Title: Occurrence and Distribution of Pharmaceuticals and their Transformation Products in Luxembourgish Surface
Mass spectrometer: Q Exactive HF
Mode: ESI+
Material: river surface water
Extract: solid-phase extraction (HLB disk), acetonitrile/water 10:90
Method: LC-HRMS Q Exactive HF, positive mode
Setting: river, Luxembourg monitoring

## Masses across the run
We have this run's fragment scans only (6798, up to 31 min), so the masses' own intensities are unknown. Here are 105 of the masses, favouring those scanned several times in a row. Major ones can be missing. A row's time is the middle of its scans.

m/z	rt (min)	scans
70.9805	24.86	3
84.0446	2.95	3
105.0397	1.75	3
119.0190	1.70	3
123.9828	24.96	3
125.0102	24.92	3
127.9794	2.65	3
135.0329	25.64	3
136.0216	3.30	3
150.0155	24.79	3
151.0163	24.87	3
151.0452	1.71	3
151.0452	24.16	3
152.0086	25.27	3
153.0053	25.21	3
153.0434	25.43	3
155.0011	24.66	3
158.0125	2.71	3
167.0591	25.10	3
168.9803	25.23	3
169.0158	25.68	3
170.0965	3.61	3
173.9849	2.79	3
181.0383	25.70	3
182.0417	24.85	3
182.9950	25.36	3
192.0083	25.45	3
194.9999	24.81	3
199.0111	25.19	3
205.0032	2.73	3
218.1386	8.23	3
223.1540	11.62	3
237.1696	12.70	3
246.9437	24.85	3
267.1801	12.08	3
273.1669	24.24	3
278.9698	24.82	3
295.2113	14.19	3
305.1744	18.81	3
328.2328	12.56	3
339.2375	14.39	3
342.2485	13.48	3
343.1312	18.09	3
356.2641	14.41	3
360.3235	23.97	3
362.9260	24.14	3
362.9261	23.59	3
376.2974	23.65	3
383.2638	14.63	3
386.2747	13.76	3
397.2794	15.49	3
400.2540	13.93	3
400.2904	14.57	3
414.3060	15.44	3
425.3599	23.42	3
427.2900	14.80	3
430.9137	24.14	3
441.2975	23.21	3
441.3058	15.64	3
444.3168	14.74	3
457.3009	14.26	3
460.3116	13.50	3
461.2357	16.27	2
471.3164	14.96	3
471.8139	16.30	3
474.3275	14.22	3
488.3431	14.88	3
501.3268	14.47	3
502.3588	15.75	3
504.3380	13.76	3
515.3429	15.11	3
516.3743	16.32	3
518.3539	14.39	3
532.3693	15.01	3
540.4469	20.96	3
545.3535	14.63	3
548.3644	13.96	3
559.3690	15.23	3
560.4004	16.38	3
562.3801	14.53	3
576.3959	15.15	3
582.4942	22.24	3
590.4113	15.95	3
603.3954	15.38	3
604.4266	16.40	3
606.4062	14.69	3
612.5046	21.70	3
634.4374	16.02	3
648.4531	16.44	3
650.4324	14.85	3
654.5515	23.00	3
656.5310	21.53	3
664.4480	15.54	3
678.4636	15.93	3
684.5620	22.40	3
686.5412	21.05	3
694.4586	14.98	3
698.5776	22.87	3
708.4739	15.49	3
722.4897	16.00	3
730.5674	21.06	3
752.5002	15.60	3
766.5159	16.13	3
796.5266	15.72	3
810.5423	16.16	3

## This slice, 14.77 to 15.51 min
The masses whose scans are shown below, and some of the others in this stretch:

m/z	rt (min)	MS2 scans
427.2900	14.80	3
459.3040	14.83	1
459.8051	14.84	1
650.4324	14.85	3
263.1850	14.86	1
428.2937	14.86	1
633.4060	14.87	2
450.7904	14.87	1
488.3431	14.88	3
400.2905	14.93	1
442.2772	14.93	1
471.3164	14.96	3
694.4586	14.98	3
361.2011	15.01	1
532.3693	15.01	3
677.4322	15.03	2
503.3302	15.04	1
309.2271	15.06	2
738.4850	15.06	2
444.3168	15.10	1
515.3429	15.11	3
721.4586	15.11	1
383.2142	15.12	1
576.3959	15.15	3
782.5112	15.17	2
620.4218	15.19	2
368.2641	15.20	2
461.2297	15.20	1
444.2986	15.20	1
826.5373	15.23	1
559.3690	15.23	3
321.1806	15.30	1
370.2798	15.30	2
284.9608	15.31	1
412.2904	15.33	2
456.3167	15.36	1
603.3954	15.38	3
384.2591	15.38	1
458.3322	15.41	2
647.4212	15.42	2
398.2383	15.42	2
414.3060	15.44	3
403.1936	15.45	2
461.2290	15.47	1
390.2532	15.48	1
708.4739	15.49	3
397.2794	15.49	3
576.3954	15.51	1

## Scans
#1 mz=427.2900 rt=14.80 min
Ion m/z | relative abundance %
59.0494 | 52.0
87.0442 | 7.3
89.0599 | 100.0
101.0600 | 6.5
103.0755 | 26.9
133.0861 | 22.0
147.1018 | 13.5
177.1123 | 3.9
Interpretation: Likely formula C20H42O9 ([M+H]+, ion C20H43O9+). (p = 0.98). Class: Organooxygen compounds.
Assigned peaks:
  59.0494 C3H7O+
  87.0442 C4H7O2+
  89.0599 C4H9O2+
  101.0600 C5H9O2+
  103.0755 C5H11O2+
  133.0861 C6H13O3+
  147.1018 C7H15O3+

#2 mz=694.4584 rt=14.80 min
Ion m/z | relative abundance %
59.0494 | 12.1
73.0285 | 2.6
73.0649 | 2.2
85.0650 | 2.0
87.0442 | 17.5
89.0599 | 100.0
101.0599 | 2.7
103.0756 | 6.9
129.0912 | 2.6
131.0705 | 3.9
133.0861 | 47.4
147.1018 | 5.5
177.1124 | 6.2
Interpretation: Likely formula C31H64O15 ([M+NH4]+, ion C31H68NO15+). (p = 0.85). Class: Organooxygen compounds.
Assigned peaks:
  59.0494 C3H7O+
  87.0442 C4H7O2+
  89.0599 C4H9O2+
  103.0756 C5H11O2+
  133.0861 C6H13O3+
  147.1018 C7H15O3+
  177.1124 C8H17O4+

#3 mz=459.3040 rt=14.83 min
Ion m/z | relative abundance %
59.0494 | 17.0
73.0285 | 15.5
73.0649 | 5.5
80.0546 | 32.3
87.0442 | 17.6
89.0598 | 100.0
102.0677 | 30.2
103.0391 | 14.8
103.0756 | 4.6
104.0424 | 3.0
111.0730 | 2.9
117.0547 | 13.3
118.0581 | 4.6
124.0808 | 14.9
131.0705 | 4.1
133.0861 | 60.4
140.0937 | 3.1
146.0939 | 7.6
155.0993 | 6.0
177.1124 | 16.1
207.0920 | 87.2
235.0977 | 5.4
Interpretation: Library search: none. No formula scored well. Low-mass fragments fit 117.0547 C5H9O3+, 103.0391 C4H7O3+, 89.0598 C4H9O2+, 87.0442 C4H7O2+, 73.0649 C4H9O+, 73.0285 C3H5O2+, 59.0494 C3H7O+. Often a marker: 89.0598 (polyethylene glycol unit); isomers are possible.

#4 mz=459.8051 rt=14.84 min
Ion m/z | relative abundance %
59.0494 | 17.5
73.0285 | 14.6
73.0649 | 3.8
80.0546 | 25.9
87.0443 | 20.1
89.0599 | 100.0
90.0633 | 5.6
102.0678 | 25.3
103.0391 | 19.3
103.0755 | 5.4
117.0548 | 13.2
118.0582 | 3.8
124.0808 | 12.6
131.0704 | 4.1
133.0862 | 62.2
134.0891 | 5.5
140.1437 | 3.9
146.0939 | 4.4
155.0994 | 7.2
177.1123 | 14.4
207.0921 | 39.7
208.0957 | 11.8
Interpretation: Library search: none. No formula scored well. Low-mass fragments fit 133.0862 C6H13O3+, 117.0548 C5H9O3+, 103.0391 C4H7O3+, 89.0599 C4H9O2+, 87.0443 C4H7O2+, 73.0285 C3H5O2+, 59.0494 C3H7O+. Often a marker: 133.0862 (polyethylene glycol unit), 89.0599 (polyethylene glycol unit); isomers are possible.

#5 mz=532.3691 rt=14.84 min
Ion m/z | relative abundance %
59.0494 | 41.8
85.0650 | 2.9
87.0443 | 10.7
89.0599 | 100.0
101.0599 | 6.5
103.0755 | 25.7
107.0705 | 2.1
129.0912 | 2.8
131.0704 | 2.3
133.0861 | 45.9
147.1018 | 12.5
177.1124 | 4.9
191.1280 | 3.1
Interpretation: Likely formula C24H50O11 ([M+NH4]+, ion C24H54NO11+). (p = 0.90). Class: Organooxygen compounds.
Possible structures for C24H50O11 [M+NH4]+ (probability):
  COCCOCCOCCOCCOCCOCCOCCOCCOCCOCCOC(C)C, p=0.17
  something else, p=0.83
Assigned peaks:
  59.0494 C3H7O+
  87.0443 C4H7O2+
  89.0599 C4H9O2+
  101.0599 C5H9O2+
  103.0755 C5H11O2+
  133.0861 C6H13O3+
  147.1018 C7H15O3+
  177.1124 C8H17O4+

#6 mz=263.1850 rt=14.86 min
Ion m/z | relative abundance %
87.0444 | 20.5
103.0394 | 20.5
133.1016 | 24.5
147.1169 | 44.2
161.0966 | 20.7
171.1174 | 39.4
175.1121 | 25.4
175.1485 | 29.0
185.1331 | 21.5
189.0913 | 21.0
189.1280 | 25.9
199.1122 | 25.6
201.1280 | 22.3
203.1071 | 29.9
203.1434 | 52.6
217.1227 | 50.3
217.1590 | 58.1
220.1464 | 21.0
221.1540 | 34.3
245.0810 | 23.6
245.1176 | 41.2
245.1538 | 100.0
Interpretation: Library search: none. No formula scored well. Low-mass fragments fit 133.1016 C10H13+, 103.0394 C4H7O3+, 87.0444 C4H7O2+.

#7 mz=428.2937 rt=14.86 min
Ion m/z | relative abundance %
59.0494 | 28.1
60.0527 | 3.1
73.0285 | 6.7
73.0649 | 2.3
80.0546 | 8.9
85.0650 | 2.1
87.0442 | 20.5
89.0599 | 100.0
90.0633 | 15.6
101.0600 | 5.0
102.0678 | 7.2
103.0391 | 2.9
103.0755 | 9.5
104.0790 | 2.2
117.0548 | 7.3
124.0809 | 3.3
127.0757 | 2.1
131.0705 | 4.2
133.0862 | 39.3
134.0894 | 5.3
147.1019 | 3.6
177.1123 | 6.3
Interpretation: Likely formula C20H42O9 ([M+H]+, ion C20H43O9+). (p = 0.92) Class: Organooxygen compounds. The selected precursor is its M+1 isotope peak.

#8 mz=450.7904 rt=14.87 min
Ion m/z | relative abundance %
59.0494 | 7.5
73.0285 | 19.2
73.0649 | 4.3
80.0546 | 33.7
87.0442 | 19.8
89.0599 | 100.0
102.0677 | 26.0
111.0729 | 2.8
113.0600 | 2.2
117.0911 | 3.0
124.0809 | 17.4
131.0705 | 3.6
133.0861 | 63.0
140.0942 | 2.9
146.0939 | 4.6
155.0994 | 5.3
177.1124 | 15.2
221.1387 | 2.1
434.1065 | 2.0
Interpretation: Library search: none. No formula scored well. Low-mass fragments fit 89.0599 C4H9O2+, 87.0442 C4H7O2+, 73.0285 C3H5O2+, 59.0494 C3H7O+. Often a marker: 89.0599 (polyethylene glycol unit); isomers are possible.

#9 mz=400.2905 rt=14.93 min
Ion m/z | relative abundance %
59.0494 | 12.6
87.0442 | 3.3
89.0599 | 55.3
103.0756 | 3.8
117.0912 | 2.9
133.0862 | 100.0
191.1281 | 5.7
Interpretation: Likely formula C18H38O8 ([M+NH4]+, ion C18H42NO8+). (p = 0.97).
Possible structures for C18H38O8 [M+NH4]+ (probability):
  CC(O)COC(C)COC(C)COC(C)COCCOCCOCCO (in silico), p=0.07
  CC(CO)OCC(C)OCC(C)OCC(C)OCCOCCOCCO (in silico), p=0.06
  something else, p=0.87
Assigned peaks:
  59.0494 C3H7O+
  89.0599 C4H9O2+
  133.0862 C6H13O3+
  191.1281 C9H19O4+

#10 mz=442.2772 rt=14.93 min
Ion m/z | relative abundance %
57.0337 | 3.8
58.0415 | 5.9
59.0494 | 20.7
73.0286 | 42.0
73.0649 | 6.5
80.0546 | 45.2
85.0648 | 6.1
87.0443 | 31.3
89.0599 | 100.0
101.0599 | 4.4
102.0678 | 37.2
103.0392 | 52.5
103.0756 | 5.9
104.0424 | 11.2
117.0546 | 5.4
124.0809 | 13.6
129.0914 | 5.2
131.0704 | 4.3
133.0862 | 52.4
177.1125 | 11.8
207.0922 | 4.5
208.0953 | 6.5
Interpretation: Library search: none. No formula scored well. Low-mass fragments fit 133.0862 C6H13O3+, 129.0914 C7H13O2+, 117.0546 C5H9O3+, 103.0756 C5H11O2+, 103.0392 C4H7O3+, 89.0599 C4H9O2+, 87.0443 C4H7O2+, 73.0286 C3H5O2+, 59.0494 C3H7O+. Often a marker: 133.0862 (polyethylene glycol unit), 89.0599 (polyethylene glycol unit); isomers are possible.

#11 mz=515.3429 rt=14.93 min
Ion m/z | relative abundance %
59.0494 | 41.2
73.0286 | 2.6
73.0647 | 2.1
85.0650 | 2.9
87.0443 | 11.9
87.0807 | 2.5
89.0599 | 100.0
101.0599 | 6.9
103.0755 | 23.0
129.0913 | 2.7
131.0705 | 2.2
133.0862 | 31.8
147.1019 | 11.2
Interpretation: Tentative composition C24H51O11+. (p = 0.75).
Assigned peaks:
  59.0494 C3H7O+
  87.0443 C4H7O2+
  89.0599 C4H9O2+
  101.0599 C5H9O2+
  103.0755 C5H11O2+
  133.0862 C6H13O3+
  147.1019 C7H15O3+

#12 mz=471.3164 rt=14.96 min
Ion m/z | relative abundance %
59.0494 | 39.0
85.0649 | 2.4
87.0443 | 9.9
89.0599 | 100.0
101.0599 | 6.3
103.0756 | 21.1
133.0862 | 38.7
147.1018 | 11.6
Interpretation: Ion formula C22H47O10+; adduct and structure open. (p = 0.95). Class: Organooxygen compounds.
Assigned peaks:
  59.0494 C3H7O+
  87.0443 C4H7O2+
  89.0599 C4H9O2+
  101.0599 C5H9O2+
  103.0756 C5H11O2+
  133.0862 C6H13O3+
  147.1018 C7H15O3+

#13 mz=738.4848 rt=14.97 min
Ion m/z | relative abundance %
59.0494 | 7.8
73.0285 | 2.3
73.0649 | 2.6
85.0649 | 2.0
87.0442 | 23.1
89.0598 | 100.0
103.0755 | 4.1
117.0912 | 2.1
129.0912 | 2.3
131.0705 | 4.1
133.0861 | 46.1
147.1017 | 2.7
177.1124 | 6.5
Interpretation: Likely formula C33H68O16 ([M+NH4]+, ion C33H72NO16+). (p = 0.81). Class: Organooxygen compounds.
Possible structures for C33H68O16 [M+NH4]+ (probability):
  CCCOCCOCCOCCOCCOCCOCCOCCOCCOCCOCCOCCOCCOCCOCCOCCO, p=0.20
  something else, p=0.80
Assigned peaks:
  59.0494 C3H7O+
  87.0442 C4H7O2+
  89.0598 C4H9O2+
  103.0755 C5H11O2+
  131.0705 C6H11O3+
  133.0861 C6H13O3+
  177.1124 C8H17O4+

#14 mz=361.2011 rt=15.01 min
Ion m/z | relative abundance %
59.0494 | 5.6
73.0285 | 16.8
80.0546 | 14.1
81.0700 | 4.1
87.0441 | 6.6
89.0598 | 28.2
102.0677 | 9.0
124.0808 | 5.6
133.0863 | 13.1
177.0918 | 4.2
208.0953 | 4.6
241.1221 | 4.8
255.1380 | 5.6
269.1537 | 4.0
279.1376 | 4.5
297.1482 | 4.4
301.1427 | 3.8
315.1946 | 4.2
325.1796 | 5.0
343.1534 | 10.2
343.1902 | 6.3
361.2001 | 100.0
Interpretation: Likely formula C21H28O5 ([M+H]+, ion C21H29O5+). (p = 1.00).
Possible structures for C21H28O5 [M+H]+ (probability):
  Cortisone, CC12CCC(=O)C=C1CCC1C2C(=O)CC2(C)C1CCC2(O)C(=O)CO, p=0.27
  COC1C=C(CCC2(C)C(C)CC3OC(=O)C4=CCCC2C43C)C(=O)O1, p=0.06
  15-Methoxymkapwanin, COC1C=C(CCC2(C)C(C)CCC34COC(=O)C3=CCCC42)C(=O)O1, p=0.06
  something else, p=0.61
Assigned peaks:
  59.0494 C3H7O+
  73.0285 C3H5O2+
  81.0700 C6H9+
  87.0441 C4H7O2+
  177.0918 C11H13O2+
  241.1221 C16H17O2+
  255.1380 C17H19O2+
  269.1537 C18H21O2+ loss of C3H8O3
  279.1376 C19H19O2+
  297.1482 C19H21O3+
  301.1427 C18H21O4+ loss of C3H8O
  315.1946 C20H27O3+ loss of CH2O2
  325.1796 C21H25O3+ loss of 2 H2O
  343.1902 C21H27O4+ loss of H2O
  361.2001 C21H29O5+ (precursor)

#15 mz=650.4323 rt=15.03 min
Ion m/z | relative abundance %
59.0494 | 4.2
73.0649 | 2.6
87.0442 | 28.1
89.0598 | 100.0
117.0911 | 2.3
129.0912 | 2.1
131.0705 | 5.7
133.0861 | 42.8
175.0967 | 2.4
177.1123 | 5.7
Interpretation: Likely formula C29H60O14 ([M+NH4]+, ion C29H64NO14+). (p = 0.92). Class: Organooxygen compounds.
Assigned peaks:
  59.0494 C3H7O+
  87.0442 C4H7O2+
  89.0598 C4H9O2+
  131.0705 C6H11O3+
  133.0861 C6H13O3+
  177.1123 C8H17O4+

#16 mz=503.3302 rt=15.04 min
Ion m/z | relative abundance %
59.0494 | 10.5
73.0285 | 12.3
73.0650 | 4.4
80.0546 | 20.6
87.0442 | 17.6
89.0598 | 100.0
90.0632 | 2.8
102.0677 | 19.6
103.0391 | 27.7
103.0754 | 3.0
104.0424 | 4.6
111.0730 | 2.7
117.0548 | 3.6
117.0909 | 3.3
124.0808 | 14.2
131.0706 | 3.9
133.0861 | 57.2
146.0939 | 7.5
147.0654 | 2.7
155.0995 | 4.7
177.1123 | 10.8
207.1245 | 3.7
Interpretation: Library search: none. No formula scored well. Low-mass fragments fit 103.0391 C4H7O3+, 89.0598 C4H9O2+, 87.0442 C4H7O2+, 73.0285 C3H5O2+, 59.0494 C3H7O+. Often a marker: 89.0598 (polyethylene glycol unit); isomers are possible.

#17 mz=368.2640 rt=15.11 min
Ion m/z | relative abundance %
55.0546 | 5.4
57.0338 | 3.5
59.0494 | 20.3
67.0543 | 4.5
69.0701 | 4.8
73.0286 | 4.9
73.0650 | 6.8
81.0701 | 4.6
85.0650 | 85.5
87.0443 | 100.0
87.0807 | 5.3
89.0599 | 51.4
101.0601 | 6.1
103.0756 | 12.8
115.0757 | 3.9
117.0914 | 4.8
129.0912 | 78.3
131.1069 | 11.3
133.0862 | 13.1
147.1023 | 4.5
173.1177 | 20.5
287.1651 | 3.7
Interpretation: Likely formula C17H34O7 ([M+NH4]+, ion C17H38NO7+). A better scan would help confirm this. (p = 0.78).
Assigned peaks:
  55.0546 C4H7+
  59.0494 C3H7O+
  67.0543 C5H7+
  69.0701 C5H9+
  73.0286 C3H5O2+
  73.0650 C4H9O+
  81.0701 C6H9+
  85.0650 C5H9O+
  87.0443 C4H7O2+
  87.0807 C5H11O+
  89.0599 C4H9O2+
  101.0601 C5H9O2+
  103.0756 C5H11O2+
  117.0914 C6H13O2+
  129.0912 C7H13O2+
  131.1069 C7H15O2+
  133.0862 C6H13O3+
  147.1023 C7H15O3+
  173.1177 C9H17O3+

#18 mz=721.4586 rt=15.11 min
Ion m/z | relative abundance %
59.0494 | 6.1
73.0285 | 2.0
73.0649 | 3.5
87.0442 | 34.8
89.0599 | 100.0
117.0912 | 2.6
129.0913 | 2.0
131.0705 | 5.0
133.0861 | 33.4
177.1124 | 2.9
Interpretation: Comes out with scan 13, and the two masses fit one molecule, C33H68O16, as [M+NH4]+ there and [M+H]+ here. So this ion is probably C33H69O16+.
Assigned peaks:
  59.0494 C3H7O+
  87.0442 C4H7O2+
  89.0599 C4H9O2+
  131.0705 C6H11O3+
  133.0861 C6H13O3+

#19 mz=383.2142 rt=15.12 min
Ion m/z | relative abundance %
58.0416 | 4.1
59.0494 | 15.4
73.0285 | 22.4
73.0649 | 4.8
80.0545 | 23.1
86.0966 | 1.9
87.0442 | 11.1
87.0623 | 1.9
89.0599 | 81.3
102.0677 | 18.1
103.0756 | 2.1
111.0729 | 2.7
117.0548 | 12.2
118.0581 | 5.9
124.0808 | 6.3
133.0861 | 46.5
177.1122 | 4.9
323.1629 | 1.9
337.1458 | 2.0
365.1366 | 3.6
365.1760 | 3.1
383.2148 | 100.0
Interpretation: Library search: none. No formula scored well. Low-mass fragments fit 117.0548 C5H9O3+, 89.0599 C4H9O2+, 87.0442 C4H7O2+, 73.0285 C3H5O2+, 59.0494 C3H7O+. Often a marker: 89.0599 (polyethylene glycol unit); isomers are possible.

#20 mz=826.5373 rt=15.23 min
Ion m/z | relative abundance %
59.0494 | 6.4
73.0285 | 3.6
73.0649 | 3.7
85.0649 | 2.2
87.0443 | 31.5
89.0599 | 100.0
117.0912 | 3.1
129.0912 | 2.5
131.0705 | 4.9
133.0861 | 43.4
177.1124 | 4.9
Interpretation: Likely formula C37H76O18 ([M+NH4]+, ion C37H80NO18+). (p = 0.75). Class: Organooxygen compounds.
Assigned peaks:
  59.0494 C3H7O+
  87.0443 C4H7O2+
  89.0599 C4H9O2+
  131.0705 C6H11O3+
  133.0861 C6H13O3+
  177.1124 C8H17O4+

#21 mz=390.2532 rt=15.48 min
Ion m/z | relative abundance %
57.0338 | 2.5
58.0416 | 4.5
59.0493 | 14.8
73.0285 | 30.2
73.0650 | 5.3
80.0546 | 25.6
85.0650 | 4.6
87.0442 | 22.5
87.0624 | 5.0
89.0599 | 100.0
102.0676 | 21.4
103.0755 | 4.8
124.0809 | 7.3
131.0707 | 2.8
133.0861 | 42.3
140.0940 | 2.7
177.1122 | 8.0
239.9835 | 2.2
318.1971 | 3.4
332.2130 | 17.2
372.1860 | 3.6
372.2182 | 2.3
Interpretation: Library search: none. No formula scored well. Low-mass fragments fit 89.0599 C4H9O2+, 87.0442 C4H7O2+, 73.0650 C4H9O+, 73.0285 C3H5O2+, 59.0493 C3H7O+. Often a marker: 89.0599 (polyethylene glycol unit); isomers are possible.

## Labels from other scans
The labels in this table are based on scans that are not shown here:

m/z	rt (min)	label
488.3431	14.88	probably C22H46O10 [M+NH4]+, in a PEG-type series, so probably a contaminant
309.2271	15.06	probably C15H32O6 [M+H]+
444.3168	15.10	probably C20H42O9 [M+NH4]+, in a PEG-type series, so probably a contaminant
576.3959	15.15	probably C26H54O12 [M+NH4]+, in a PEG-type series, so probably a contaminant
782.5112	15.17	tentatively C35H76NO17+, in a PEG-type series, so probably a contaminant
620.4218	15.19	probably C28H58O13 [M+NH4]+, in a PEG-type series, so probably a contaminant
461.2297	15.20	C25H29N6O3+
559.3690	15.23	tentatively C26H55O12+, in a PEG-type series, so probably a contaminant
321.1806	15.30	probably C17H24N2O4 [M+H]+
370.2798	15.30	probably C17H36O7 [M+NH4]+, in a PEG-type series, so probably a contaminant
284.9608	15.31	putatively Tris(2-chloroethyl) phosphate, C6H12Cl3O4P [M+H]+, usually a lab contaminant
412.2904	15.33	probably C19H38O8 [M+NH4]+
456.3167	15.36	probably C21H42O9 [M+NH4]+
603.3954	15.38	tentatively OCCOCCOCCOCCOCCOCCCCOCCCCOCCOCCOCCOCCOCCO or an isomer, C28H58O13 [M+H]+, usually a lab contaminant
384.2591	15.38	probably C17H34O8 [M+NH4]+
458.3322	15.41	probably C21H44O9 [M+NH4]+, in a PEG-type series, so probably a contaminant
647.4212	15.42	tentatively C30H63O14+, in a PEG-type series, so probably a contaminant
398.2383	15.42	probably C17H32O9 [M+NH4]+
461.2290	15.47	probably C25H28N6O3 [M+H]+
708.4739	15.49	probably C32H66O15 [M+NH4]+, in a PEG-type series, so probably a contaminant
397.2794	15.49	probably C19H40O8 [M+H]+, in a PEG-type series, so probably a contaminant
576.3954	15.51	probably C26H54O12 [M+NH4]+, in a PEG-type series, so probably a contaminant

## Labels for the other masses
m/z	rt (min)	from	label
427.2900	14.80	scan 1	probably C20H42O9 [M+H]+, in a PEG-type series, so probably a contaminant
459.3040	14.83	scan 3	unassigned
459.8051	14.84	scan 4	unassigned
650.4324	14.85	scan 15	probably C29H60O14 [M+NH4]+, in a PEG-type series, so probably a contaminant
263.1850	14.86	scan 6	unassigned
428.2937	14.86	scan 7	perhaps an isotope peak of C20H43O9+
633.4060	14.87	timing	probably [M+H]+ of the molecule that gives 650.4324 (C29H60O14), in a PEG-type series, so probably a contaminant
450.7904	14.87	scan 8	unassigned
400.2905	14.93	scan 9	probably C18H38O8 [M+NH4]+, in a PEG-type series, so probably a contaminant
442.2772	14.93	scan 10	unassigned
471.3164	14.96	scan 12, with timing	probably [M+H]+ of the molecule that gives 488.3431 (C22H46O10), in a PEG-type series, so probably a contaminant
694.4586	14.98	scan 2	probably C31H64O15 [M+NH4]+, in a PEG-type series, so probably a contaminant
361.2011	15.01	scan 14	probably C21H28O5 [M+H]+
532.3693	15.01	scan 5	probably C24H50O11 [M+NH4]+, in a PEG-type series, so probably a contaminant
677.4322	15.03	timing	probably [M+H]+ of the molecule that gives 694.4586 (C31H64O15), in a PEG-type series, so probably a contaminant
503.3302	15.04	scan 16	unassigned
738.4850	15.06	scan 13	probably C33H68O16 [M+NH4]+, in a PEG-type series, so probably a contaminant
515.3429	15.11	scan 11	tentatively C24H51O11+, in a PEG-type series, so probably a contaminant
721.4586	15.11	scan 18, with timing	probably [M+H]+ of the molecule that gives 738.4850 (C33H68O16), in a PEG-type series, so probably a contaminant
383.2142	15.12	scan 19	unassigned
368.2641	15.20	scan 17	probably C17H34O7 [M+NH4]+
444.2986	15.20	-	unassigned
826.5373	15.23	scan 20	probably C37H76O18 [M+NH4]+, in a PEG-type series, so probably a contaminant
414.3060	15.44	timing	probably [M+NH4]+ of the molecule that gives 397.2794 (C19H40O8), in a PEG-type series, so probably a contaminant
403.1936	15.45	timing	probably [M+Na]+ of the molecule that gives 398.2383 (C17H32O9)
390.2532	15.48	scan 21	unassigned

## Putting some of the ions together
- At 14.85 min, 2 masses probably come from one molecule, C29H60O14, in a PEG-type series, so probably a contaminant: 650.4324 [M+NH4]+ and 633.4060 [M+H]+.
- At 14.88 min, 2 masses probably come from one molecule, C22H46O10, in a PEG-type series, so probably a contaminant: 488.3431 [M+NH4]+ and 471.3164 [M+H]+.
- At 14.98 min, 2 masses probably come from one molecule, C31H64O15, in a PEG-type series, so probably a contaminant: 694.4586 [M+NH4]+ and 677.4322 [M+H]+.
- At 15.06 min, 2 masses probably come from one molecule, C33H68O16, in a PEG-type series, so probably a contaminant: 738.4850 [M+NH4]+ and 721.4586 [M+H]+.
- At 15.42 min, 2 masses probably come from one molecule, C17H32O9: 398.2383 [M+NH4]+ and 403.1936 [M+Na]+.
- At 15.49 min, 2 masses probably come from one molecule, C19H40O8, in a PEG-type series, so probably a contaminant: 397.2794 [M+H]+ and 414.3060 [M+NH4]+.